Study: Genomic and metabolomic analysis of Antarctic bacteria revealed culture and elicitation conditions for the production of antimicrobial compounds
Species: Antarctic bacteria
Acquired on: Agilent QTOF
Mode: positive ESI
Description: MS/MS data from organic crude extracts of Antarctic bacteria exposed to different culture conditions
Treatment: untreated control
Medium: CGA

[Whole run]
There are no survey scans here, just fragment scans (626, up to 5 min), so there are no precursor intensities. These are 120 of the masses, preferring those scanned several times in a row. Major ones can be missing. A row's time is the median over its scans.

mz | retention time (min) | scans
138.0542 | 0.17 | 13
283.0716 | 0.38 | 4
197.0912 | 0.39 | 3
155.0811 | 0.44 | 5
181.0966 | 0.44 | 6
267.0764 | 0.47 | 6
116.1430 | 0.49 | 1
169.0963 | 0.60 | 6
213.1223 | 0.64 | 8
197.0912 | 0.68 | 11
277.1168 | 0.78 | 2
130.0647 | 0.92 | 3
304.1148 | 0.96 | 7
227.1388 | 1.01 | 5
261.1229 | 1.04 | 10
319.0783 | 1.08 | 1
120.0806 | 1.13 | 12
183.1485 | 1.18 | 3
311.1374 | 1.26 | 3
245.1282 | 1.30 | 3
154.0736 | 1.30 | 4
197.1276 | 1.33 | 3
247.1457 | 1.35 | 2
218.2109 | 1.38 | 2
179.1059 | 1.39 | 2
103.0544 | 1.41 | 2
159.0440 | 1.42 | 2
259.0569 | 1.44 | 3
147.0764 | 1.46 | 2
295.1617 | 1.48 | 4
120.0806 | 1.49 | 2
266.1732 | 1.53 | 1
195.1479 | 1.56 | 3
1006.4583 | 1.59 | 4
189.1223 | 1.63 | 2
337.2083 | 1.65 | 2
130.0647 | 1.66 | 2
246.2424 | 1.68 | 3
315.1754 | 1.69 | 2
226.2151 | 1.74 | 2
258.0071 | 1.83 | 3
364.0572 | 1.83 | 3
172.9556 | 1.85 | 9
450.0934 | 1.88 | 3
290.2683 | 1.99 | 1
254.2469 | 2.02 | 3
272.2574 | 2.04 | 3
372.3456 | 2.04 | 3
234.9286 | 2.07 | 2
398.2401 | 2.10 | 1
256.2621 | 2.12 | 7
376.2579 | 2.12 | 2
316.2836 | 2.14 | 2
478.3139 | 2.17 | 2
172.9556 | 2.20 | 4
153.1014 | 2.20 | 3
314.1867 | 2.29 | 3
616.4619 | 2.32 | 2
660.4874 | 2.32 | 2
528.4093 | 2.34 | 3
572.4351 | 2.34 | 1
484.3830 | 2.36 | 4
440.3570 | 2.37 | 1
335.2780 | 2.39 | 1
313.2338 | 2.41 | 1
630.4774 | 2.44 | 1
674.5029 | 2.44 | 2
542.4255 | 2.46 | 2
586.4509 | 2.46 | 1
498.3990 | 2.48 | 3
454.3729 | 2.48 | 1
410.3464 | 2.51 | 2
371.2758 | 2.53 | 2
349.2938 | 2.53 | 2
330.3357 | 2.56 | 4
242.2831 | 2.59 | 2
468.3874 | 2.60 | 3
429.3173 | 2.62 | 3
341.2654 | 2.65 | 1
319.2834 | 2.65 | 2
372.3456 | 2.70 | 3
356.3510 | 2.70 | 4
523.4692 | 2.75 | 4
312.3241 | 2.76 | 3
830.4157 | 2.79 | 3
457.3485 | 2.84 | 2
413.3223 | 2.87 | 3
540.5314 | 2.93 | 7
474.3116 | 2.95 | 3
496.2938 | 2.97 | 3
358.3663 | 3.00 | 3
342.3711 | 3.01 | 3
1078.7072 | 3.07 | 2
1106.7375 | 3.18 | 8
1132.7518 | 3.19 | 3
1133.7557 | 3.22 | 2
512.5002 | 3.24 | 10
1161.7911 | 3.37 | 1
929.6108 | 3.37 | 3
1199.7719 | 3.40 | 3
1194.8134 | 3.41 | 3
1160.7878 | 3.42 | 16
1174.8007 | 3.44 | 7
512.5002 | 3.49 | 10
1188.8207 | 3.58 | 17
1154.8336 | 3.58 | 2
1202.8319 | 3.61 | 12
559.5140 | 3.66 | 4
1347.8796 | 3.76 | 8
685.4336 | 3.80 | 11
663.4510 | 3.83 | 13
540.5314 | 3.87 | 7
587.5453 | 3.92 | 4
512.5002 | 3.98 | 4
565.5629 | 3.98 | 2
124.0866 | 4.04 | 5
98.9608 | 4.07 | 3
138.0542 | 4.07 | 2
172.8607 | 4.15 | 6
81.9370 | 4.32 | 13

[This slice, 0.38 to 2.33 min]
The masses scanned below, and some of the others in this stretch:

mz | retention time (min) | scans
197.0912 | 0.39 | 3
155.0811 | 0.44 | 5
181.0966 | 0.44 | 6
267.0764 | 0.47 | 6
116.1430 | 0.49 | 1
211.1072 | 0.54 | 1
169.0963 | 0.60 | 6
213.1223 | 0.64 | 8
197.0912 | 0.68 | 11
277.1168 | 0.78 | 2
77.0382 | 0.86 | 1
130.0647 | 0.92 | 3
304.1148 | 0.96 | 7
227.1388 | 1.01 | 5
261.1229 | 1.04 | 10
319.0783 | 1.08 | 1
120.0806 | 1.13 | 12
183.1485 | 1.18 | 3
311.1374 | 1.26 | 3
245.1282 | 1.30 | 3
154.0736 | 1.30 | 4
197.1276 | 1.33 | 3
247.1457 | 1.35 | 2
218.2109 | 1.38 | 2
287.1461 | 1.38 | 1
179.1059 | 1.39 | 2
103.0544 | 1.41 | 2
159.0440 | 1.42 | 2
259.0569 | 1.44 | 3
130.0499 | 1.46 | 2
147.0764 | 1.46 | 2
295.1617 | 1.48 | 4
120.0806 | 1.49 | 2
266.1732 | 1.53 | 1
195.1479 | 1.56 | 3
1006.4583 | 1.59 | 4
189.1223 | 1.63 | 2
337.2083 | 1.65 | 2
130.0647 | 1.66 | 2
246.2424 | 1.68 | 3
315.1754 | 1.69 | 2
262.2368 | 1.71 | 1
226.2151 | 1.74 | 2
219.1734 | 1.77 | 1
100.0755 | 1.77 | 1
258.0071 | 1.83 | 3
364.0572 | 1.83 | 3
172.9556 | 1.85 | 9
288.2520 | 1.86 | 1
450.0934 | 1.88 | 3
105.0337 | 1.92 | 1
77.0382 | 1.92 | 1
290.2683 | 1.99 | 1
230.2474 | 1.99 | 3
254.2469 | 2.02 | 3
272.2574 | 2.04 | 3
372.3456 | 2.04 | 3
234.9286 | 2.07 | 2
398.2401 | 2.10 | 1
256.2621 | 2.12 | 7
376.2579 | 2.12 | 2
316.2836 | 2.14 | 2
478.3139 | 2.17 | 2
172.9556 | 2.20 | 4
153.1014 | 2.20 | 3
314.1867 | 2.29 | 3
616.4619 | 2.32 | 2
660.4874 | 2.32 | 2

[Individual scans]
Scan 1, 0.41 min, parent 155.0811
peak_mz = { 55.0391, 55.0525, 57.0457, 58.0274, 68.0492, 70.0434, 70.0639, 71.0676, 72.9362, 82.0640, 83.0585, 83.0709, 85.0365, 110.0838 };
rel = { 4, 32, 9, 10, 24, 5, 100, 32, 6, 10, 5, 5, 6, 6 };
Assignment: Ion C7H11N2O2+, likely [M+H]+ of C7H10N2O2; structure open. Class: Carboxylic acids and derivatives.
Chance of each structure for C7H10N2O2 [M+H]+: Cyclo-prolylglycine, O=C1NCC(=O)N2CCCC12: 0.37; 3-prop-2-enylpiperazine-2,5-dione, C=CCC1NC(=O)CNC1=O: 0.15; 3-propan-2-ylidenepiperazine-2,5-dione, CC(C)=C1NC(=O)CNC1=O: 0.06; 6,7,8,8a-tetrahydro-4H-pyrrolo[1,2-a]pyrazine-1,3-dione, O=C1CN2CCCC2C(=O)N1: 0.03; not listed: 0.39

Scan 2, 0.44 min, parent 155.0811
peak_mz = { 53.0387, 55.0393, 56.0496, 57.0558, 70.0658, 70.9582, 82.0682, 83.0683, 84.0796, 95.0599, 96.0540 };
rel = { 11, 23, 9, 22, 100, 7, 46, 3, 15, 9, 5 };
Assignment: Ion C7H11N2O2+, likely [M+H]+ of C7H10N2O2; structure open. Class: Carboxylic acids and derivatives.
Chance of each structure for C7H10N2O2 [M+H]+: Cyclo-prolylglycine, O=C1NCC(=O)N2CCCC12: 0.36; 3-prop-2-enylpiperazine-2,5-dione, C=CCC1NC(=O)CNC1=O: 0.15; 3-propan-2-ylidenepiperazine-2,5-dione, CC(C)=C1NC(=O)CNC1=O: 0.06; 6,7,8,8a-tetrahydro-4H-pyrrolo[1,2-a]pyrazine-1,3-dione, O=C1CN2CCCC2C(=O)N1: 0.03; not listed: 0.40

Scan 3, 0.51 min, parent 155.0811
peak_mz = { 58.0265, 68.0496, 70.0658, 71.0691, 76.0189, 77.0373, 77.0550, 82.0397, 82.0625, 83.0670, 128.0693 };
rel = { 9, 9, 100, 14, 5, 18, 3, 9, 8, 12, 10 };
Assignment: Ion C7H11N2O2+, likely [M+H]+ of C7H10N2O2; structure open. Class: Carboxylic acids and derivatives.
Chance of each structure for C7H10N2O2 [M+H]+: Cyclo-prolylglycine, O=C1NCC(=O)N2CCCC12: 0.37; 3-prop-2-enylpiperazine-2,5-dione, C=CCC1NC(=O)CNC1=O: 0.15; 3-propan-2-ylidenepiperazine-2,5-dione, CC(C)=C1NC(=O)CNC1=O: 0.06; 6,7,8,8a-tetrahydro-4H-pyrrolo[1,2-a]pyrazine-1,3-dione, O=C1CN2CCCC2C(=O)N1: 0.03; not listed: 0.39

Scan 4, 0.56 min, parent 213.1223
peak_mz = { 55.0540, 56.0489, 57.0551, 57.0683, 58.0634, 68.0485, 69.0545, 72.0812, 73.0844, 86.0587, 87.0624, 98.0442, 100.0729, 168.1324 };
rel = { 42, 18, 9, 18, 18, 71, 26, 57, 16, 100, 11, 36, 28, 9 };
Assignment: Peaks explained: 86.0587 C4H8NO+, 72.0812 C4H10N+, 68.0485 C4H6N+, 55.0540 C4H7+. Ion C10H17N2O3+, likely [M+H]+ of C10H16N2O3; structure open. Class: Carboxylic acids and derivatives.
Chance of each structure for C10H16N2O3 [M+H]+: CC(C)C1NC(=O)C2CC(O)CN2C1=O: 0.49; CC(C)C1NC(=O)C2C(O)CCN2C1=O: 0.10; not listed: 0.41

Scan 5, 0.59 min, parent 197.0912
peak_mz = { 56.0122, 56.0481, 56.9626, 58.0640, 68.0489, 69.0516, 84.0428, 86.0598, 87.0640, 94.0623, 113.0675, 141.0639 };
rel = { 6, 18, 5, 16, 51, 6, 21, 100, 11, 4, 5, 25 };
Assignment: Ion C9H13N2O3+, likely [M+H]+ of C9H12N2O3; structure open.
Chance of each structure for C9H12N2O3 [M+H]+: C=CCN1C(=O)N2CCCC2(O)C1=O: 0.04; C=CCN1C(=O)C2CC(O)CN2C1=O (in silico): 0.03; C=CC1NC(=O)C2CC(O)CN2C1=O (in silico): 0.03; O=C1C2CC(O)CN2C(=O)N1C1CC1 (in silico): 0.03; not listed: 0.87

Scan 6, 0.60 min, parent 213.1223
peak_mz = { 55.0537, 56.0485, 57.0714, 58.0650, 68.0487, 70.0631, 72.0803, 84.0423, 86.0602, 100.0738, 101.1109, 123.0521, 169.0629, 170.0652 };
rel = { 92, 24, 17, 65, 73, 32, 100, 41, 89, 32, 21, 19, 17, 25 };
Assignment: Ion C10H17N2O3+, likely [M+H]+ of C10H16N2O3; structure open. Class: Carboxylic acids and derivatives.
Chance of each structure for C10H16N2O3 [M+H]+: CC(C)C1NC(=O)C2CC(O)CN2C1=O: 0.49; CC(C)C1NC(=O)C2C(O)CCN2C1=O: 0.10; not listed: 0.41

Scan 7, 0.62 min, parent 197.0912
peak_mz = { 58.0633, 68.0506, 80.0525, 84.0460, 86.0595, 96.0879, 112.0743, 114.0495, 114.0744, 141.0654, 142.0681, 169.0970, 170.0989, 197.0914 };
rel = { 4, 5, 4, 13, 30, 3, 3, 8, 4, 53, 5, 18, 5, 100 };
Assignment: Composition C9H13N2O3+; not identified further.
Chance of each structure: CC=C1NC(=O)C2CC(O)CN2C1=O as [M+H]+ (in silico): 0.11; O=C1NC(CCO)C(=O)N2CC(O)CC12 as [M+H-H2O]+: 0.05; not listed: 0.84

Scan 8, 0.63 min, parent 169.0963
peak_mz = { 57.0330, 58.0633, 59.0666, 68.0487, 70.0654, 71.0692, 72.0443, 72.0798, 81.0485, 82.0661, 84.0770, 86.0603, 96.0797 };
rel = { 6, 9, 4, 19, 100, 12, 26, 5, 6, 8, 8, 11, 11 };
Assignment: Ion formula probably C8H13N2O2+.

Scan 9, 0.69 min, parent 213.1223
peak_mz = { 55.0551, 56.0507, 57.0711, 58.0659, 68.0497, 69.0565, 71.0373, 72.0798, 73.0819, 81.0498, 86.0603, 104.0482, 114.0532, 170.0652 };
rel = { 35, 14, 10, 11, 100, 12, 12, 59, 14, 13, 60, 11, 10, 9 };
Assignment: Ion C10H17N2O3+, likely [M+H]+ of C10H16N2O3; structure open. Class: Carboxylic acids and derivatives.
Chance of each structure for C10H16N2O3 [M+H]+: CC(C)C1NC(=O)C2CC(O)CN2C1=O: 0.49; CC(C)C1NC(=O)C2C(O)CCN2C1=O: 0.10; not listed: 0.41

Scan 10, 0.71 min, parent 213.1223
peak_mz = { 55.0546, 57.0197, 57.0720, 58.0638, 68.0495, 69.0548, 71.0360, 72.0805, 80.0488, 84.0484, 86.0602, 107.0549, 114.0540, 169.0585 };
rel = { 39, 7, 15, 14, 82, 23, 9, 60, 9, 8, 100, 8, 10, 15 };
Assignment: Ion C10H17N2O3+, likely [M+H]+ of C10H16N2O3; structure open. Class: Carboxylic acids and derivatives.
Chance of each structure for C10H16N2O3 [M+H]+: CC(C)C1NC(=O)C2CC(O)CN2C1=O: 0.49; CC(C)C1NC(=O)C2C(O)CCN2C1=O: 0.10; not listed: 0.41

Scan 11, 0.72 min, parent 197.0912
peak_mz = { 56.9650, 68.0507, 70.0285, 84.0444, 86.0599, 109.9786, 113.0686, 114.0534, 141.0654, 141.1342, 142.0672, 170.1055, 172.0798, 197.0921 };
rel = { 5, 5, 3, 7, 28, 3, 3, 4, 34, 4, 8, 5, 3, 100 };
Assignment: Composition C9H13N2O3+; not identified further.
Chance of each structure: CC=C1NC(=O)C2CC(O)CN2C1=O as [M+H]+ (in silico): 0.11; O=C1NC(CCO)C(=O)N2CC(O)CC12 as [M+H-H2O]+: 0.05; not listed: 0.84

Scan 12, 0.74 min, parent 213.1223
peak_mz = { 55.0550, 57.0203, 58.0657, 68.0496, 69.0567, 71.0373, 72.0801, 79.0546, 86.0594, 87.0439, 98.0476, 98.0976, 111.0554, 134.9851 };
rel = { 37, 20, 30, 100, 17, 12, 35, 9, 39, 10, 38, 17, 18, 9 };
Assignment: Ion C10H17N2O3+, likely [M+H]+ of C10H16N2O3; structure open. Class: Carboxylic acids and derivatives.
Chance of each structure for C10H16N2O3 [M+H]+: CC(C)C1NC(=O)C2CC(O)CN2C1=O: 0.49; CC(C)C1NC(=O)C2C(O)CCN2C1=O: 0.10; not listed: 0.41

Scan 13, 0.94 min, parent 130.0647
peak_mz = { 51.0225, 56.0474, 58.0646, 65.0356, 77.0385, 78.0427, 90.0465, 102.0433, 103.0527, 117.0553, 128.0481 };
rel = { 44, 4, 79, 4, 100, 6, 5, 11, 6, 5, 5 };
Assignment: Composition C9H8N+; not identified further.

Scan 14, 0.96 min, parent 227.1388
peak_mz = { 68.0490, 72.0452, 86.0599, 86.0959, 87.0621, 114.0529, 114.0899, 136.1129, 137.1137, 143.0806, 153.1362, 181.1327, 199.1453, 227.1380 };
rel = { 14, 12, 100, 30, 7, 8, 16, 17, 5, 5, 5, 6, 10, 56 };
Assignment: Level 2: cyclo(L-Leu-L-4-Hyp) | C11H18N2O3 | [M+H]+ | C1(=O)NC(CC(C)C)C(=O)N2CC(O)CC12 Stereochemistry is not determined.

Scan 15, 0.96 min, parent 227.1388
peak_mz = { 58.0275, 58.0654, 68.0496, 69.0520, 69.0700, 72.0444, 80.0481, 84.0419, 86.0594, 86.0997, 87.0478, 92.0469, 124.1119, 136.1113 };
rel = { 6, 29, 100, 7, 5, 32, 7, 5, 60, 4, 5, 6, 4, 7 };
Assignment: Assigned ions: 86.0594 C4H8NO+, 72.0444 C3H6NO+, 68.0496 C4H6N+, 58.0654 C3H8N+. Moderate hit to cyclo(L-Leu-L-4-Hyp), C1(CC(C)C)NC(=O)C2CC(O)CN2C1=O; C11H18N2O3 as [M+H]+. The formula is firmer than the structure.

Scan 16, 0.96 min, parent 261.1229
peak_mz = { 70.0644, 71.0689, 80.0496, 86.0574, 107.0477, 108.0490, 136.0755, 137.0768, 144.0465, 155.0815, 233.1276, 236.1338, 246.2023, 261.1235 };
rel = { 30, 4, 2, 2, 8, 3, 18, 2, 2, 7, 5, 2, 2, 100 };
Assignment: Formula C14H16N2O3, ion [M+H]+. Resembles cyclo(tyrosyl-prolyl) (O=C1C(Cc2ccc(O)cc2)N=C(O)C2CCCN12) but not peak for peak; possibly an isomer.

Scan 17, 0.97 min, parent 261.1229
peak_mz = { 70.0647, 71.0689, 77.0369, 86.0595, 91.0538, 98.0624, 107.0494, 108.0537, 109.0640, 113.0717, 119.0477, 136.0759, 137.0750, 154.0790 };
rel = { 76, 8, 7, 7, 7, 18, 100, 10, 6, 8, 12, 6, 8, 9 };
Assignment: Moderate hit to cyclo(tyrosyl-prolyl), O=C1C(Cc2ccc(O)cc2)N=C(O)C2CCCN12; C14H16N2O3 as [M+H]+. The formula is firmer than the structure. (Carboxylic acids and derivatives)

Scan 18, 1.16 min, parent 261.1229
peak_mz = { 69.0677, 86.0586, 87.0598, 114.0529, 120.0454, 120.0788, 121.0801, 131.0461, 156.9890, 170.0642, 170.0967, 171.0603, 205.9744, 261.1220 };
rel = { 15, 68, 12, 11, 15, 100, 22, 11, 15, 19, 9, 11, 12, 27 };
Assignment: Assigned product ions: 120.0788 C8H10N+, 86.0586 C4H8NO+. Ion C14H17N2O3+, likely [M+H]+ of C14H16N2O3; structure open. Class: Carboxylic acids and derivatives.

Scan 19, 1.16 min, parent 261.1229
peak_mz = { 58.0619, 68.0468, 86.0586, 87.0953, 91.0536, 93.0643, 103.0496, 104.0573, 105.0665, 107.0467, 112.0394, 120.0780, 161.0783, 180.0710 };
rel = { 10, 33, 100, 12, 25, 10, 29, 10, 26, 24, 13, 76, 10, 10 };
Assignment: Assigned product ions: 105.0665 C3H9N2O2+, 103.0496 C3H7N2O2+, 86.0586 C4H8NO+. Composition C14H17N2O3+; not identified further. Class: Carboxylic acids and derivatives.

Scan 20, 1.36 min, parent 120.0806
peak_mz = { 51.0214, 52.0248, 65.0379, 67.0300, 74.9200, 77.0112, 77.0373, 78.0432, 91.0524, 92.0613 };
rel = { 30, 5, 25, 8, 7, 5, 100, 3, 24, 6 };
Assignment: Composition C8H10N+; not identified further. Class: Benzene and substituted derivatives.

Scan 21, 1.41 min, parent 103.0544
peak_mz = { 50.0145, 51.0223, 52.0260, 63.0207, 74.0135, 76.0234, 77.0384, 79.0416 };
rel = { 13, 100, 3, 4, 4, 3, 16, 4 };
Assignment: Fragments: 77.0384 C6H5+, 51.0223 C4H3+. Composition C8H7+; not identified further.

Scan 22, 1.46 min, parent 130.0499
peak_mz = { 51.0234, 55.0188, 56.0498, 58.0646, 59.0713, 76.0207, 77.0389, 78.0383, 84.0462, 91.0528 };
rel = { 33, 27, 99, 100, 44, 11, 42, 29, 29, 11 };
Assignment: Assigned product ions: 58.0646 C3H8N+, 56.0498 C3H6N+. Composition C5H8NO3+; not identified further. Possibly formed in the source.

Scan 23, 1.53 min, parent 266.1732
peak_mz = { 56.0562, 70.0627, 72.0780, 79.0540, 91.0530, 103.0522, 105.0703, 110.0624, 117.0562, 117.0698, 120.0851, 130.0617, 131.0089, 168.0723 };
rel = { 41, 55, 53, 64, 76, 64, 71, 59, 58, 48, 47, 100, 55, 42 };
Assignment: Assigned ions: 105.0703 C8H9+, 91.0530 C7H7+, 79.0540 C6H7+. Ion C15H24NO3+, likely [M+H]+ of C15H23NO3; structure open. Some main peaks are unassigned, so the spectrum may be mixed.

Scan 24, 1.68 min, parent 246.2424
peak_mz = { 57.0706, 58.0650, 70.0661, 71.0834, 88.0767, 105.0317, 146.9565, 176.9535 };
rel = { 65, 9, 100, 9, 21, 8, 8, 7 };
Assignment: Composition C14H32NO2+; not identified further.

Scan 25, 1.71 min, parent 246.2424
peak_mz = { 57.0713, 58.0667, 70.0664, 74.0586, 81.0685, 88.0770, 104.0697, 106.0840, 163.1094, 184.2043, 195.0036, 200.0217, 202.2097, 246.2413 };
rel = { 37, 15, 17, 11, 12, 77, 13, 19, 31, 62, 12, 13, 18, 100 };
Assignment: Assigned ions: 184.2043 C12H26N+, 88.0770 C4H10NO+, 70.0664 C4H8N+, 57.0713 C4H9+. Ion C14H32NO2+, likely [M+H]+ of C14H31NO2; structure open.
Chance of each structure: 2-[decyl(2-hydroxyethyl)amino]ethanol, CCCCCCCCCCN(CCO)CCO as [M+H]+: 0.31; Myristic acid, CCCCCCCCCCCCCC(=O)O as [M+NH4]+: 0.23; not listed: 0.46

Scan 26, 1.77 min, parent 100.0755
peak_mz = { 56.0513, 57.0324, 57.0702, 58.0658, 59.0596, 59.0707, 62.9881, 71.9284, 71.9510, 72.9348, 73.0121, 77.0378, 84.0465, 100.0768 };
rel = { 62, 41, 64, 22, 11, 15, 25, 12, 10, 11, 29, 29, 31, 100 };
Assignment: Mass differences fit C2H2O to 58.0658, HNCO to 57.0702. Assigned product ions: 58.0658 C3H8N+, 57.0702 C4H9+, 57.0324 C3H5O+. Ion C5H10NO+, likely [M+H]+ of C5H9NO; structure open.

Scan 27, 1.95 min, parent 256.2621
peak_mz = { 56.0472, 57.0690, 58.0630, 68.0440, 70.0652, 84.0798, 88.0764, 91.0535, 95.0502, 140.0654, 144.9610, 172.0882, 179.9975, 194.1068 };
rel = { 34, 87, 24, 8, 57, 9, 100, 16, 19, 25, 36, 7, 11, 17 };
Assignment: Ion C16H34NO+, likely [M+H]+ of C16H33NO; structure open.
Chance of each structure: 4-Dodecylmorpholine, CCCCCCCCCCCCN1CCOCC1 as [M+H]+: 0.11; Lauryldiethanolamine, CCCCCCCCCCCCN(CCO)CCO as [M+H-H2O]+: 0.05; not listed: 0.84

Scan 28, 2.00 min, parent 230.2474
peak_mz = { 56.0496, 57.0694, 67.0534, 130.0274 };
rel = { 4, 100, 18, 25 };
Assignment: Composition C14H32NO+; not identified further.

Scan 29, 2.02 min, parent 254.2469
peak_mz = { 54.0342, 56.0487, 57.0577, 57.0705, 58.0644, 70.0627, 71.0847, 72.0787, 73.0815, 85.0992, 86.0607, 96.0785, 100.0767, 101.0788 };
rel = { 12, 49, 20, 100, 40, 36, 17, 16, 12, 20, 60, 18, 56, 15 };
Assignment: Composition C16H32NO+; not identified further.

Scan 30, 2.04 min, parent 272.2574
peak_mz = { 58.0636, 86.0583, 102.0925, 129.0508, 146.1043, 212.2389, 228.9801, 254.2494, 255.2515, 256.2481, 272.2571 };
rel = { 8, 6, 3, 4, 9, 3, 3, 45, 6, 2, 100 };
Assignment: Fragments: 254.2494 C16H32NO+, 102.0925 C5H12NO+, 86.0583 C4H8NO+, 58.0636 C3H8N+. Ion C16H34NO2+, likely [M+H]+ of C16H33NO2; structure open.

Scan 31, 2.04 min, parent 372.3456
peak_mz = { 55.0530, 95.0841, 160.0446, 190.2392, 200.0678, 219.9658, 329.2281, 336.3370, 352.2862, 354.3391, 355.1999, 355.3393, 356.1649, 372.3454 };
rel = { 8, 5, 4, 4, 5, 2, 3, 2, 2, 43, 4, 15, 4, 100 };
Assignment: Composition C22H46NO3+; not identified further.

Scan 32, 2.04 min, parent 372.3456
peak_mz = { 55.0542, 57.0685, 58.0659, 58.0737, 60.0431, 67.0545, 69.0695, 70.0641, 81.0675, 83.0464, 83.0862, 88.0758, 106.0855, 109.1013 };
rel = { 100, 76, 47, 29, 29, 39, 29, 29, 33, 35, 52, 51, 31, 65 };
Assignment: Ion formula probably C22H46NO3+.

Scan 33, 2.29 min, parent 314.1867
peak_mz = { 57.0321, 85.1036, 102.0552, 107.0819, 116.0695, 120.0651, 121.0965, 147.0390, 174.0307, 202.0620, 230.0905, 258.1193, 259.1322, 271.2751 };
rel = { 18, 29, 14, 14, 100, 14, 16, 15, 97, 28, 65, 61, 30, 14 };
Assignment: By mass alone: 120.0651 C4H10NO3+, 116.0695 C5H10NO2+, 102.0552 C4H8NO2+, 57.0321 C3H5O+. Ranked ion formulas (unconfirmed): C18H24N3O2+ 0.09.

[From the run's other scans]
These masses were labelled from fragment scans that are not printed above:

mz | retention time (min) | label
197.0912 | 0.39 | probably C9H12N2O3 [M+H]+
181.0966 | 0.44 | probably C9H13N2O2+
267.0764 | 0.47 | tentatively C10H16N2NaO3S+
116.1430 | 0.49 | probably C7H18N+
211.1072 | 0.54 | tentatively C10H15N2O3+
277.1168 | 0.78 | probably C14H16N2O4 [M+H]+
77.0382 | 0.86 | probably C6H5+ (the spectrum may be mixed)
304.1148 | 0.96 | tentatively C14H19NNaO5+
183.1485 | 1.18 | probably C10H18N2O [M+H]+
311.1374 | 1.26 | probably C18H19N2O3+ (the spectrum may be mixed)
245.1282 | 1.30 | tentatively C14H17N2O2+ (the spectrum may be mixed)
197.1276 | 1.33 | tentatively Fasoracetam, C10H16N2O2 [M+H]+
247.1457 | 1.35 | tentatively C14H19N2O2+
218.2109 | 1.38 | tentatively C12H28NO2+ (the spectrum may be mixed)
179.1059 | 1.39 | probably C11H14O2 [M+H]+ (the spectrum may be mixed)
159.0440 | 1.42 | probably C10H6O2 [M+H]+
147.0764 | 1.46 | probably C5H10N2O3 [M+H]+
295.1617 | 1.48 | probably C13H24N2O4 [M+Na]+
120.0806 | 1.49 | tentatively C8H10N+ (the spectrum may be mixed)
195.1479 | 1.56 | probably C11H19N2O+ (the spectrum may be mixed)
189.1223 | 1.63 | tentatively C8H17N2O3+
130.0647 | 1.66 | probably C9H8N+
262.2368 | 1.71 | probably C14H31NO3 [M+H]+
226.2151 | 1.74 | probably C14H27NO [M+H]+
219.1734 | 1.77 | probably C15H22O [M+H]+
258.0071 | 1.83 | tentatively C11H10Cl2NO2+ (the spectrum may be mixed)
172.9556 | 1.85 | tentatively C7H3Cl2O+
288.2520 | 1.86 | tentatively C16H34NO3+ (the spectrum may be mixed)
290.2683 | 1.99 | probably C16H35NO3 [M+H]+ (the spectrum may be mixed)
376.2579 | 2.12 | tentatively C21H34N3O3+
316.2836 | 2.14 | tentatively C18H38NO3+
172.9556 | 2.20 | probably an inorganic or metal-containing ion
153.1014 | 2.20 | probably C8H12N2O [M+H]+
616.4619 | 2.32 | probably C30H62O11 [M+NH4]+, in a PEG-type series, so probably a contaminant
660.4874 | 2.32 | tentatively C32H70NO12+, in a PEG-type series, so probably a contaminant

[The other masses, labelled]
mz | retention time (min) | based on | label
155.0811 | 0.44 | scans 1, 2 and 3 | probably C7H10N2O2 [M+H]+
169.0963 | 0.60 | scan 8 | tentatively C8H13N2O2+
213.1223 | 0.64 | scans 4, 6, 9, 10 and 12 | probably C10H16N2O3 [M+H]+
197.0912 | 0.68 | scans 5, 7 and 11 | probably C9H12N2O3 [M+H]+
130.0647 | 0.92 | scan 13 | C9H8N+
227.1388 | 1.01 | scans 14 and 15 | putatively cyclo(L-Leu-L-4-Hyp) or an isomer, C11H18N2O3 [M+H]+
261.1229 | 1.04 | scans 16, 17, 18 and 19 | tentatively cyclo(tyrosyl-prolyl) or an isomer, C14H16N2O3 [M+H]+
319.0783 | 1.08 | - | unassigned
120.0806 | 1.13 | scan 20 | C8H10N+
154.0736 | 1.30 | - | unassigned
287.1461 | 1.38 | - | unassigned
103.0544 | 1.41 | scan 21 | C8H7+
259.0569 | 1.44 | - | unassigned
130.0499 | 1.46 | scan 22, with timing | probably [M+H-NH3]+ of the molecule that gives 147.0764 (C5H10N2O3)
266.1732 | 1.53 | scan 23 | probably C15H23NO3 [M+H]+ (the spectrum may be mixed)
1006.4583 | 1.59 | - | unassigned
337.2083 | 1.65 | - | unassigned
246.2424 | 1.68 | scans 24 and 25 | probably C14H31NO2 [M+H]+
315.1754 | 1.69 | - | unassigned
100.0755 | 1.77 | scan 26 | probably C5H9NO [M+H]+
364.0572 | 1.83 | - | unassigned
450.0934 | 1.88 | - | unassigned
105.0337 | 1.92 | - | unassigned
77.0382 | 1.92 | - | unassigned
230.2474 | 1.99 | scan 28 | C14H32NO+
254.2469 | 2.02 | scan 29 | C16H32NO+
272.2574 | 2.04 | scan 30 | probably C16H33NO2 [M+H]+
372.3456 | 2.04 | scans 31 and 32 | C22H46NO3+
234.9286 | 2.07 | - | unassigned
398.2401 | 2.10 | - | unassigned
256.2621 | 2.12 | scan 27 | probably C16H33NO [M+H]+
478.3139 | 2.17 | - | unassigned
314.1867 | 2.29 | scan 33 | unassigned

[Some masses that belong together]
- At 1.46 min, 2 masses probably come from one molecule, C5H10N2O3: 147.0764 [M+H]+ and 130.0499 [M+H-NH3]+.